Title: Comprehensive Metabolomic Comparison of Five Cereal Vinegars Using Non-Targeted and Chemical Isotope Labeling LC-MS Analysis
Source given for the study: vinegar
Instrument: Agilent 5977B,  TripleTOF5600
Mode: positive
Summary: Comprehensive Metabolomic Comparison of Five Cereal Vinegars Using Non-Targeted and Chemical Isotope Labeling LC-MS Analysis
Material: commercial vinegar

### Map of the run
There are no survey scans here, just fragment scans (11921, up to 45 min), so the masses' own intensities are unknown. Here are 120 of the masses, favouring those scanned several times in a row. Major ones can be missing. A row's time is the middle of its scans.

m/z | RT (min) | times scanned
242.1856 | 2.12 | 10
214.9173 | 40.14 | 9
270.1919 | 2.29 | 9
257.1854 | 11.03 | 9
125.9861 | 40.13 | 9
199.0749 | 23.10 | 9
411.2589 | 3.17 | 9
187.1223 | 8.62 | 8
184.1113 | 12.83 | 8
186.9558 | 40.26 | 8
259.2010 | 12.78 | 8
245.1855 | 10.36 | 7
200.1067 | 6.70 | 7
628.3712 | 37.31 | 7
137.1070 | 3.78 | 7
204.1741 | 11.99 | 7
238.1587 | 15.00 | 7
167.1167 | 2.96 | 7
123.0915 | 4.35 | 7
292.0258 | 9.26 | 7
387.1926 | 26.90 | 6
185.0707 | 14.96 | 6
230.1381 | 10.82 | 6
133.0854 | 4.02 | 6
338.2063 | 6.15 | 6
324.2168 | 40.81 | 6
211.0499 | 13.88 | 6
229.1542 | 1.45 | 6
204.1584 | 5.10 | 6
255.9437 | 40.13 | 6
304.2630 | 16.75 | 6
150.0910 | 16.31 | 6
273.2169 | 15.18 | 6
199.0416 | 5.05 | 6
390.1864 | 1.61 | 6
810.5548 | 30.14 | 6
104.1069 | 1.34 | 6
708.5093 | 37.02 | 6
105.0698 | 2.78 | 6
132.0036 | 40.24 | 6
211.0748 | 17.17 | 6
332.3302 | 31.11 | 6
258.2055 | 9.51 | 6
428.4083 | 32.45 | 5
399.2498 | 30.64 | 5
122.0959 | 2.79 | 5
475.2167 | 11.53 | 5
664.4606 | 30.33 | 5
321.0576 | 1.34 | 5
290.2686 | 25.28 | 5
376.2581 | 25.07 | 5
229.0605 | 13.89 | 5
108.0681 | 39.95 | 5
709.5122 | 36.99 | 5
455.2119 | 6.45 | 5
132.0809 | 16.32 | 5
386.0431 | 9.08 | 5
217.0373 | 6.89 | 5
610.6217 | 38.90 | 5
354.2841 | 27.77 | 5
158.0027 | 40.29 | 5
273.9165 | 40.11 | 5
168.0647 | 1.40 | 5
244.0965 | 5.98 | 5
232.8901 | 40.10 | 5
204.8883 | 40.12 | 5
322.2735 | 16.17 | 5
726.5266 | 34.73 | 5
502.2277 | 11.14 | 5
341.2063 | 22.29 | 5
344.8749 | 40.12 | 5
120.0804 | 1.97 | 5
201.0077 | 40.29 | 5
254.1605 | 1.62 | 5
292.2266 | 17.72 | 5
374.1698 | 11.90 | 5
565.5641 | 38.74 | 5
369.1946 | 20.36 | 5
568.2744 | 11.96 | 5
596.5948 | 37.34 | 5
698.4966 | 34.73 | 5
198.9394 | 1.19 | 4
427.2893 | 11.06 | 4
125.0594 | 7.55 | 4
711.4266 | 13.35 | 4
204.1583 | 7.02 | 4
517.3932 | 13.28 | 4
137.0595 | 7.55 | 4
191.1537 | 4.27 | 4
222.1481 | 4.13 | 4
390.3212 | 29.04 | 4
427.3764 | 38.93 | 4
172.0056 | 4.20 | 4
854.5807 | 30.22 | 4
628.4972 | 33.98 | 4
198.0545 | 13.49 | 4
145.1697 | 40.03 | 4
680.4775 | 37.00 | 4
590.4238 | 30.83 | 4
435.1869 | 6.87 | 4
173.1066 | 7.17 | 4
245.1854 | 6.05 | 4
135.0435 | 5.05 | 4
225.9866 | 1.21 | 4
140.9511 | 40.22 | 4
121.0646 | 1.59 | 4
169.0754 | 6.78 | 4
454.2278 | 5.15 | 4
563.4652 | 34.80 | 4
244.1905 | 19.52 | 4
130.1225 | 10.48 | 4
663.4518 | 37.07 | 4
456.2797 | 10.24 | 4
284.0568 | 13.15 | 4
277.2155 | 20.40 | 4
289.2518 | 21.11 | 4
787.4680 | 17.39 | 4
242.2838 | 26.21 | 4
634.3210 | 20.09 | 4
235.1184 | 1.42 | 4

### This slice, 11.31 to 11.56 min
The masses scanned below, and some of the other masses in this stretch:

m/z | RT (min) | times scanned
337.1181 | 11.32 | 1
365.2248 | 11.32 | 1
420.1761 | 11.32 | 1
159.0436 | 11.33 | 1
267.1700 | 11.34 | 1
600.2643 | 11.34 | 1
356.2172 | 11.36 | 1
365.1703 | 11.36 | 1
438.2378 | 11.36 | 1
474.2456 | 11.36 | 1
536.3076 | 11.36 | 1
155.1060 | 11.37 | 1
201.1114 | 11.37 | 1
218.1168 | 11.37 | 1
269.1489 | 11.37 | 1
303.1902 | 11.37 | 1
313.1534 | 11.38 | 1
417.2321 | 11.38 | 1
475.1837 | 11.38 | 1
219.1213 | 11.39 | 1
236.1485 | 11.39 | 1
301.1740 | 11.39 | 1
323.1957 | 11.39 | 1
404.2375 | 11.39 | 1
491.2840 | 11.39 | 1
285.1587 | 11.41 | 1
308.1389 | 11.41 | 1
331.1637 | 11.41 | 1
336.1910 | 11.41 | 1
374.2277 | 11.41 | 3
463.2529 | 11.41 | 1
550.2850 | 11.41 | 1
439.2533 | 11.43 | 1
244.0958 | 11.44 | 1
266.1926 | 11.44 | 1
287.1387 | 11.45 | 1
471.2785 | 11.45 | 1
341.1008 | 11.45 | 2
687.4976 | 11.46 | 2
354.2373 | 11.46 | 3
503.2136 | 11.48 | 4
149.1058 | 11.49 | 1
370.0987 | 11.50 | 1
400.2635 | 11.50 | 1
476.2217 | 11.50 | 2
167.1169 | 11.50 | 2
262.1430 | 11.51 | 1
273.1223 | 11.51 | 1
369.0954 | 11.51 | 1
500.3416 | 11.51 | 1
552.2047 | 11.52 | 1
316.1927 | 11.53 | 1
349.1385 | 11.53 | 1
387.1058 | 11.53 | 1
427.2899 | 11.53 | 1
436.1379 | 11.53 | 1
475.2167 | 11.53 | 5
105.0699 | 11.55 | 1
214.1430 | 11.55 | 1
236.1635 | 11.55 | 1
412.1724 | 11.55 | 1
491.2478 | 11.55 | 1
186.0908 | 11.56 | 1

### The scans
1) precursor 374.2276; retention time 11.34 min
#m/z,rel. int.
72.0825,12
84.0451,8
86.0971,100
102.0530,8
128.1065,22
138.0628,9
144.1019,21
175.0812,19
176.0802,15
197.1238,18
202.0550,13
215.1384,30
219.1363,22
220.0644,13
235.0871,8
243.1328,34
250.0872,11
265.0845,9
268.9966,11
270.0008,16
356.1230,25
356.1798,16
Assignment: Best ion formula, uncertain: C17H32N3O6+.
Peak formulas, by exact mass:
  m/z 84.0451 C4H6NO+
  m/z 86.0971 C5H12N+
  m/z 128.1065 C7H14NO+
  m/z 144.1019 C7H14NO2+
  m/z 215.1384 C10H19N2O3+
  m/z 243.1328 C11H19N2O4+
Possible structures for C17H31N3O6 [M+H]+ (probability):
  Leu-Glu-Ile, CCC(C)C(NC(=O)C(CCC(=O)O)NC(=O)C(N)CC(C)C)C(=O)O 0.13
  Leu-Glu-Leu, CC(C)CC(N)C(=O)NC(CCC(=O)O)C(=O)NC(CC(C)C)C(=O)O 0.13
  Ile-Glu-Ile, CCC(C)C(N)C(=O)NC(CCC(=O)O)C(=O)NC(C(=O)O)C(C)CC 0.11
  Ile-Glu-Leu, CCC(C)C(N)C(=O)NC(CCC(=O)O)C(=O)NC(CC(C)C)C(=O)O 0.10
  none of these 0.53

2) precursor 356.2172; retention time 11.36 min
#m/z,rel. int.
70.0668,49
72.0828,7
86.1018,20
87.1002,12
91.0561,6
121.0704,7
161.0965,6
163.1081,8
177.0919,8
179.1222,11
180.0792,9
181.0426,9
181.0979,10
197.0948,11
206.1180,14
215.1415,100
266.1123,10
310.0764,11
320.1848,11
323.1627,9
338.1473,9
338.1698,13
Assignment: Best ion formula, uncertain: C17H30N3O5+. This ion alone may not settle the call.

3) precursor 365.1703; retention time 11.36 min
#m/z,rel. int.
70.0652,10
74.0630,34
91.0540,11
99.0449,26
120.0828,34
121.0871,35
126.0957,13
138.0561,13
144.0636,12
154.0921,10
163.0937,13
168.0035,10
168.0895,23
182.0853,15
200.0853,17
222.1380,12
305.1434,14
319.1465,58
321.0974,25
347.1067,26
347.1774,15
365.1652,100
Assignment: By mass alone: 138.0561 C7H8NO2+, 99.0449 C5H7O2+, 91.0540 C7H7+, 70.0652 C4H8N+. Commonly read as 91.0540 (benzyl or tropylium), 70.0652 (proline immonium), though other structures fit.

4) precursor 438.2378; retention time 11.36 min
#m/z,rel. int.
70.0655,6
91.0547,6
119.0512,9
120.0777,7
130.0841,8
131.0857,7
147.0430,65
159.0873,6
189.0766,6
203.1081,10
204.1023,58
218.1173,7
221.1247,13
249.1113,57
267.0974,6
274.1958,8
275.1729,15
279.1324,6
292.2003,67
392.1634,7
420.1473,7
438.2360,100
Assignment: [M+H]+ of C25H31N3O4; probably Dicoumaroyl Spermidine, O=C(C=Cc1ccc(O)cc1)NCCCCNCCCNC(=O)C=Cc1ccc(O)cc1 or a near isomer.
Peak formulas, by exact mass:
  m/z 70.0655 C4H8N+
  m/z 91.0547 C7H7+
  m/z 120.0777 C3H10N3O2+
  m/z 131.0857 C10H11+
  m/z 203.1081 C13H15O2+
  m/z 204.1023 C12H14NO2+
  m/z 218.1173 C13H16NO2+
  m/z 249.1113 C14H17O4+
  m/z 279.1324 C14H19N2O4+
  m/z 292.2003 C16H26N3O2+
  m/z 438.2360 precursor
Possible structures for C25H31N3O4 [M+H]+ (probability):
  Dicoumaroyl Spermidine, O=C(C=Cc1ccc(O)cc1)NCCCCNCCCNC(=O)C=Cc1ccc(O)cc1 0.50
  O=C1CC(c2ccc(O)cc2)NCCCN(C(=O)C=Cc2ccc(O)cc2)CCCCN1 0.19
  none of these 0.31

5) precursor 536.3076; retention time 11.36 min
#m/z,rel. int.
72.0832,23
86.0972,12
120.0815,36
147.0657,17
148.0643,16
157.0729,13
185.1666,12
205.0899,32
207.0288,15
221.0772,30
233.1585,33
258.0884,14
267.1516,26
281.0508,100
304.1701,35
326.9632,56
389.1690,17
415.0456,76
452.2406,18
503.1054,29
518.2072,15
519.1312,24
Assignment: By mass alone: 120.0815 C8H10N+, 86.0972 C5H12N+. Commonly read as 120.0815 (phenylalanine immonium), though other structures fit.

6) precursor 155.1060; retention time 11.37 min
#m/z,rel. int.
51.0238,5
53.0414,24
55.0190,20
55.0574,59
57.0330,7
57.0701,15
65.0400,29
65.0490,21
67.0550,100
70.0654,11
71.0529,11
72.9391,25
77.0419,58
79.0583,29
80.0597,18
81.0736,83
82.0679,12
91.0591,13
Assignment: By mass alone: 67.0550 C5H7+, 57.0701 C4H9+, 57.0330 C3H5O+, 55.0190 C3H3O+.

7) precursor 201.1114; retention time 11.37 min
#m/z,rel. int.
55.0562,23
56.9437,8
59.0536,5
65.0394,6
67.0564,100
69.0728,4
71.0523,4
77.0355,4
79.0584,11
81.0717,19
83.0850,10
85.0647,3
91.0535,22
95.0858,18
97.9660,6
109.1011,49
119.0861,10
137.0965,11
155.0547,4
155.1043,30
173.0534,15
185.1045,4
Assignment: Ion formula C10H17O4+; adduct and structure open. This scan alone may not settle the call. Some main peaks are unassigned, so the spectrum may be mixed.

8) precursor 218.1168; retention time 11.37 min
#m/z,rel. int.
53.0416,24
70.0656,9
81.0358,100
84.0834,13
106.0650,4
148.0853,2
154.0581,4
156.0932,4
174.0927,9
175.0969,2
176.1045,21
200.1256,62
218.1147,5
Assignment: Best ion formula, uncertain: C13H16NO2+. Some main peaks are unassigned, so the spectrum may be mixed.

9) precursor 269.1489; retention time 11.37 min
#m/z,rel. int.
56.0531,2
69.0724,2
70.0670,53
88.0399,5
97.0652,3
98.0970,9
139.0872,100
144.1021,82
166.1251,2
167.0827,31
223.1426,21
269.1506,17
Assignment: Likely formula C13H20N2O4 ([M+H]+, ion C13H21N2O4+). Class: Carboxylic acids and derivatives.
Peak formulas, by exact mass:
  m/z 88.0399 C3H6NO2+
  m/z 98.0970 C6H12N+
  m/z 139.0872 C7H11N2O+
  m/z 144.1021 C7H14NO2+
  m/z 167.0827 C8H11N2O2+
  m/z 269.1506 precursor

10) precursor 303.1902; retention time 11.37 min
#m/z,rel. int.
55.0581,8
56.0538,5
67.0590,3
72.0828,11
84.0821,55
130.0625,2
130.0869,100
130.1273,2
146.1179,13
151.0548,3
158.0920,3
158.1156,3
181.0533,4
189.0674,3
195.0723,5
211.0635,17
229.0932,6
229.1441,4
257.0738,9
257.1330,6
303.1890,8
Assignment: Likely formula C14H26N2O5 ([M+H]+, ion C14H27N2O5+). This scan alone may not settle the call.
Peak formulas, by exact mass:
  m/z 130.0869 C6H12NO2+
  m/z 146.1179 C7H16NO2+
  m/z 229.1441 C12H21O4+ (C2H6N2O lost)
  m/z 303.1890 precursor

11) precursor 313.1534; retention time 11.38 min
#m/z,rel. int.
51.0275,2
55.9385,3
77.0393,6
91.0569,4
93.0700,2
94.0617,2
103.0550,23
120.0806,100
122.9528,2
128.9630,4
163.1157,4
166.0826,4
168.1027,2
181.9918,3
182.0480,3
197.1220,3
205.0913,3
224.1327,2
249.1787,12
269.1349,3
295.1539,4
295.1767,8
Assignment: Best ion formula, uncertain: C18H21N2O3+. This ion alone may not settle the call.
Peak formulas, by exact mass:
  m/z 77.0393 C6H5+
  m/z 103.0550 C8H7+
  m/z 120.0806 C8H10N+

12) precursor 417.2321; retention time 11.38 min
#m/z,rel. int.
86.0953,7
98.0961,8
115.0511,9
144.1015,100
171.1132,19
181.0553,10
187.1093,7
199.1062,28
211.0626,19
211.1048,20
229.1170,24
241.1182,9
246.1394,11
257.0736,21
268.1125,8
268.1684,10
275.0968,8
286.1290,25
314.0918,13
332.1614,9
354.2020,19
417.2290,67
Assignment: By mass alone: 98.0961 C6H12N+, 86.0953 C5H12N+.

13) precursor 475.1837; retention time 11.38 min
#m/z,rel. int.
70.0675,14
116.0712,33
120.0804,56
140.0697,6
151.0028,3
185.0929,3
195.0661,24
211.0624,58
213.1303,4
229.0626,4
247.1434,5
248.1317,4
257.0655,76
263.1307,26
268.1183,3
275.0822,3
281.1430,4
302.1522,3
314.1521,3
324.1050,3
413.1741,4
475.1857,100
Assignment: By mass alone: 120.0804 C8H10N+, 116.0712 C5H10NO2+. Commonly read as 120.0804 (phenylalanine immonium), though other structures fit.

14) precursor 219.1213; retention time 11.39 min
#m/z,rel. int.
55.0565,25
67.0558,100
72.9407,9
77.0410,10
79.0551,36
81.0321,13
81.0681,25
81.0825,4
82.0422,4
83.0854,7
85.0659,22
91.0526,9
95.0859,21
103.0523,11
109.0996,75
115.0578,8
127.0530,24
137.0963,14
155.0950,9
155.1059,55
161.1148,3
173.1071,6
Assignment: Best ion formula, uncertain: C10H19O5+. This ion alone may not settle the call. Some main peaks are unassigned, so the spectrum may be mixed.

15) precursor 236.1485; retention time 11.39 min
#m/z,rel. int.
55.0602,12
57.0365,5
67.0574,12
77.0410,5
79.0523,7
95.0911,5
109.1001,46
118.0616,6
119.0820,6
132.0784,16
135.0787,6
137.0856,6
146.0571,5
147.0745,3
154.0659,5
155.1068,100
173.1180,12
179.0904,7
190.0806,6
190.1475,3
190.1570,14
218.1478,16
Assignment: Best ion formula, uncertain: C10H22NO5+.
Peak formulas, by exact mass:
  m/z 155.1068 C9H15O2+
  m/z 173.1180 C9H17O3+ (CH5NO2 lost)
  m/z 179.0904 C7H15O5+ (C3H7N lost)

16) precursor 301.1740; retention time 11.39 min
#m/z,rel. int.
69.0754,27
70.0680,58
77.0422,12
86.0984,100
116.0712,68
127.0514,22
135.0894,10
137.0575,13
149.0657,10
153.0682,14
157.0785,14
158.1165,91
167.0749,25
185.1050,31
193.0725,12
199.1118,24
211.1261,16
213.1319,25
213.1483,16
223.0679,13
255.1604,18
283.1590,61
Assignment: Best ion formula, uncertain: C14H25N2O5+. This scan alone may not settle the call.

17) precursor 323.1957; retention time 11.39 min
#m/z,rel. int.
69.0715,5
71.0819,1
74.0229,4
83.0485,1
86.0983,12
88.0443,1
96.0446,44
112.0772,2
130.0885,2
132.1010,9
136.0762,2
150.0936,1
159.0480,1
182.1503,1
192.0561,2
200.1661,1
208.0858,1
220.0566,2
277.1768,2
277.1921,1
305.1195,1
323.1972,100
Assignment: Formula candidates: C17H27N2O4+ 0.79. If right, neutral C17H26N2O4, [M+H]+. Assuming C17H27N2O4+: assigned ions: 132.1010 C6H14NO2+, 96.0446 C5H6NO+, 74.0229 C2H4NO2+.

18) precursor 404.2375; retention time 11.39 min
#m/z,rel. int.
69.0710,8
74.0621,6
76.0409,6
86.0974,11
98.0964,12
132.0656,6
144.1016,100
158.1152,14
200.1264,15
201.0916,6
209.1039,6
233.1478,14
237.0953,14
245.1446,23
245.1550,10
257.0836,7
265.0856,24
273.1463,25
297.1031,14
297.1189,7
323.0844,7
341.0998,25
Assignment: By mass alone: 132.0656 C5H10NO3+, 98.0964 C6H12N+, 86.0974 C5H12N+, 69.0710 C5H9+.

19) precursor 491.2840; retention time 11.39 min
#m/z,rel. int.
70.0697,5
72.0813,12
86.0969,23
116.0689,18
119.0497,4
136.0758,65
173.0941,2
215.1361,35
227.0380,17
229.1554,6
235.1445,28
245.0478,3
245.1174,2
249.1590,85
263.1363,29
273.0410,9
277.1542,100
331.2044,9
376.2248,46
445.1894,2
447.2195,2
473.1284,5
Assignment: Likely formula C25H38N4O6 ([M+H]+, ion C25H39N4O6+).
Peak formulas, by exact mass:
  m/z 72.0813 C4H10N+
  m/z 86.0969 C5H12N+
  m/z 136.0758 C8H10NO+
  m/z 229.1554 C11H21N2O3+
  m/z 235.1445 C13H19N2O2+
  m/z 249.1590 C14H21N2O2+
  m/z 263.1363 C9H19N4O5+
  m/z 277.1542 C15H21N2O3+
  m/z 376.2248 C20H30N3O4+
Possible structures for C25H38N4O6 [M+H]+ (probability):
  CC(C)CC(N)C(=O)NC(Cc1ccc(O)cc1)C(=O)NC(C(=O)N1CCCC1C(=O)O)C(C)C (in silico) 0.06
  CC(C)CC(NC(=O)C(N)Cc1ccc(O)cc1)C(=O)NC(C(=O)N1CCCC1C(=O)O)C(C)C (in silico) 0.03
  CCC(C)C(N)C(=O)NC(Cc1ccc(O)cc1)C(=O)NC(C(=O)N1CCCC1C(=O)O)C(C)C (in silico) 0.03
  none of these 0.88

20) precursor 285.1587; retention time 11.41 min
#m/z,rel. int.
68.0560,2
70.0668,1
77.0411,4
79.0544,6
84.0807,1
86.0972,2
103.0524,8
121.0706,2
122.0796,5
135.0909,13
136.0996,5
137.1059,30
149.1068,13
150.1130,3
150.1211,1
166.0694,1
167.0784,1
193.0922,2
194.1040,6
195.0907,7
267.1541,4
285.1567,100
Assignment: By mass alone: 149.1068 C9H13N2+, 86.0972 C5H12N+, 79.0544 C6H7+.

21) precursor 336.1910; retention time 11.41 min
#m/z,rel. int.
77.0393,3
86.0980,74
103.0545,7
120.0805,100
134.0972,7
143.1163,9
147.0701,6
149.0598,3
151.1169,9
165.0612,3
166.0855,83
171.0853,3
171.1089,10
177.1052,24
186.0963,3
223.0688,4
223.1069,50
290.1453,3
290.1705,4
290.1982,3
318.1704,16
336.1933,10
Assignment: By mass alone: 134.0972 C9H12N+, 120.0805 C8H10N+, 103.0545 C8H7+. Commonly read as 120.0805 (phenylalanine immonium), though other structures fit.

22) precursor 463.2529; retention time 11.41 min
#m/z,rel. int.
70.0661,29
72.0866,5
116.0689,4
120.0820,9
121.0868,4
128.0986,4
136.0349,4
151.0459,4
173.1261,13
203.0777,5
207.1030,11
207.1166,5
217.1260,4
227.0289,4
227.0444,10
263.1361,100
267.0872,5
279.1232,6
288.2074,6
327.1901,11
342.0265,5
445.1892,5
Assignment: By mass alone: 120.0820 C8H10N+, 70.0661 C4H8N+. Commonly read as 70.0661 (proline immonium), though other structures fit.

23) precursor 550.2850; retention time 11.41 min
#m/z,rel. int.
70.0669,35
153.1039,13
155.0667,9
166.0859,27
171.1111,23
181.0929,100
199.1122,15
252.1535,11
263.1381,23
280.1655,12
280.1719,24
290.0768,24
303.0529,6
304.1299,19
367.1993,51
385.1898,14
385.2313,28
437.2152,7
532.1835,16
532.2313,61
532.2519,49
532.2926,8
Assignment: Best ion formula, uncertain: C26H40N5O8+. This scan alone may not settle the call.
Peak formulas, by exact mass:
  m/z 155.0667 C3H11N2O5+
  m/z 166.0859 C9H12NO2+
  m/z 181.0929 C4H13N4O4+
  m/z 199.1122 C14H15O+
  m/z 263.1381 C14H19N2O3+
  m/z 280.1655 C14H22N3O3+
  m/z 290.0768 C13H12N3O5+
  m/z 304.1299 C15H18N3O4+
  m/z 437.2152 C23H33O8+
  m/z 532.2519 C26H36N4O8+•
Possible structures for C26H39N5O8 [M+H]+ (probability):
  CC(C)C(NC(=O)C(NC(=O)C1CCCN1)C(C)O)C(=O)NC(CO)C(=O)NC(Cc1ccccc1)C(=O)O (in silico) 0.07
  CC(C)CC(NC(=O)C(N)CO)C(=O)NC(CO)C(=O)N1CCCC1C(=O)NC(Cc1ccccc1)C(=O)O 0.07
  CC(C)(C)OC(=O)CC(NC(=O)C(N)CCCCNC(=O)CC(=O)O)C(=O)NC(Cc1ccccc1)C(N)=O 0.03
  none of these 0.83

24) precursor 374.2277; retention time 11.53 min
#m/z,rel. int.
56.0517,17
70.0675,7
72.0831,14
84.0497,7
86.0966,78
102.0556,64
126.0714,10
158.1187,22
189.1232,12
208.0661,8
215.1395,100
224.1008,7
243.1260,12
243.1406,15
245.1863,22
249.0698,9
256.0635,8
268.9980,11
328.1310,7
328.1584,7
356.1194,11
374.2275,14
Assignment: Best ion formula, uncertain: C17H32N3O6+.
Peak formulas, by exact mass:
  m/z 86.0966 C5H12N+
  m/z 102.0556 C4H8NO2+
  m/z 158.1187 C8H16NO2+
  m/z 189.1232 C8H17N2O3+
  m/z 215.1395 C10H19N2O3+
  m/z 243.1260 C15H17NO2+•
  m/z 245.1863 C12H25N2O3+
  m/z 374.2275 precursor
Possible structures for C17H31N3O6 [M+H]+ (probability):
  Ile-Glu-Ile, CCC(C)C(N)C(=O)NC(CCC(=O)O)C(=O)NC(C(=O)O)C(C)CC 0.08
  Leu-Glu-Ile, CCC(C)C(NC(=O)C(CCC(=O)O)NC(=O)C(N)CC(C)C)C(=O)O 0.06
  Glu-Leu-Ile, CCC(C)C(NC(=O)C(CC(C)C)NC(=O)C(N)CCC(=O)O)C(=O)O 0.05
  Leu-Glu-Leu, CC(C)CC(N)C(=O)NC(CCC(=O)O)C(=O)NC(CC(C)C)C(=O)O 0.05
  none of these 0.76

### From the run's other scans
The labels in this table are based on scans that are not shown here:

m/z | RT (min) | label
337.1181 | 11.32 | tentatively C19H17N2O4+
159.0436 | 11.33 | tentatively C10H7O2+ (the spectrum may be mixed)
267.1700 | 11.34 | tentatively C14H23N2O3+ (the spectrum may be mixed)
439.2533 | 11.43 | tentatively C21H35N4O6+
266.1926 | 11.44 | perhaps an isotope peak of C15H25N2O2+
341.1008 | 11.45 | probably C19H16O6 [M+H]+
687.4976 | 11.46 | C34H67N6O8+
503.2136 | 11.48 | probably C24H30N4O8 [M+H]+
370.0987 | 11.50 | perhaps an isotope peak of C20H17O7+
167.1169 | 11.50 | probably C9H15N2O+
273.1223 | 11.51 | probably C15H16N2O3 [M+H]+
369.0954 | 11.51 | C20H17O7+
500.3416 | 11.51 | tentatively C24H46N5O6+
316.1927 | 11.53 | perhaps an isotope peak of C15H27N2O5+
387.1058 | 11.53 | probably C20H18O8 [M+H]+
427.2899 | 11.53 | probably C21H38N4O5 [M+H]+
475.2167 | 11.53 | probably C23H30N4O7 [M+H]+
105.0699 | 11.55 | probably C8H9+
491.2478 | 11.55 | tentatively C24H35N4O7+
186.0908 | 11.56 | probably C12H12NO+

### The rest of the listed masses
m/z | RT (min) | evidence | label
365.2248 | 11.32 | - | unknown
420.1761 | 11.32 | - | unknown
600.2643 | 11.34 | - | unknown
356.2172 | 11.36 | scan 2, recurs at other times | tentatively C17H30N3O5+ (perhaps background, or a peak's tail)
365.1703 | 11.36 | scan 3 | unknown
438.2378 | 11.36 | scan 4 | likely Dicoumaroyl Spermidine or an isomer, C25H31N3O4 [M+H]+
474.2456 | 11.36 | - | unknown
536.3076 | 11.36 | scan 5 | unknown
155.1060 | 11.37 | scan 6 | unknown
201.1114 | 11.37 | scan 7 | probably C10H17O4+ (the spectrum may be mixed)
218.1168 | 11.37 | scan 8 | tentatively C13H16NO2+ (the spectrum may be mixed)
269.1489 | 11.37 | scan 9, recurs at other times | probably C13H20N2O4 [M+H]+ (perhaps background, or a peak's tail)
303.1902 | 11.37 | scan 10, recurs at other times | probably C14H26N2O5 [M+H]+ (perhaps background, or a peak's tail)
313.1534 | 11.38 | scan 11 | tentatively C18H21N2O3+
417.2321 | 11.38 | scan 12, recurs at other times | unknown (perhaps background, or a peak's tail)
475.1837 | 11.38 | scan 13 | unknown
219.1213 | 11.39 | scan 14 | tentatively C10H19O5+ (the spectrum may be mixed)
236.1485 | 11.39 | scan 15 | tentatively C10H22NO5+
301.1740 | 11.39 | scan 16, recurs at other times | tentatively C14H25N2O5+ (perhaps background, or a peak's tail)
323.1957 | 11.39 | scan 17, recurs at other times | unknown (perhaps background, or a peak's tail)
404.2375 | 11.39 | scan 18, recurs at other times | unknown (perhaps background, or a peak's tail)
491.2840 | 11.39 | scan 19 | probably C25H38N4O6 [M+H]+
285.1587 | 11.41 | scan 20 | unknown
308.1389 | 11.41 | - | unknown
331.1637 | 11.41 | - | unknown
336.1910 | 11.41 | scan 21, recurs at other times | unknown (perhaps background, or a peak's tail)
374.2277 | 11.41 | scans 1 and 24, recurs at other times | tentatively C17H32N3O6+ (perhaps background, or a peak's tail)
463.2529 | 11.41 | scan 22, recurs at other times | unknown (perhaps background, or a peak's tail)
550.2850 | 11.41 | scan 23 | tentatively C26H40N5O8+
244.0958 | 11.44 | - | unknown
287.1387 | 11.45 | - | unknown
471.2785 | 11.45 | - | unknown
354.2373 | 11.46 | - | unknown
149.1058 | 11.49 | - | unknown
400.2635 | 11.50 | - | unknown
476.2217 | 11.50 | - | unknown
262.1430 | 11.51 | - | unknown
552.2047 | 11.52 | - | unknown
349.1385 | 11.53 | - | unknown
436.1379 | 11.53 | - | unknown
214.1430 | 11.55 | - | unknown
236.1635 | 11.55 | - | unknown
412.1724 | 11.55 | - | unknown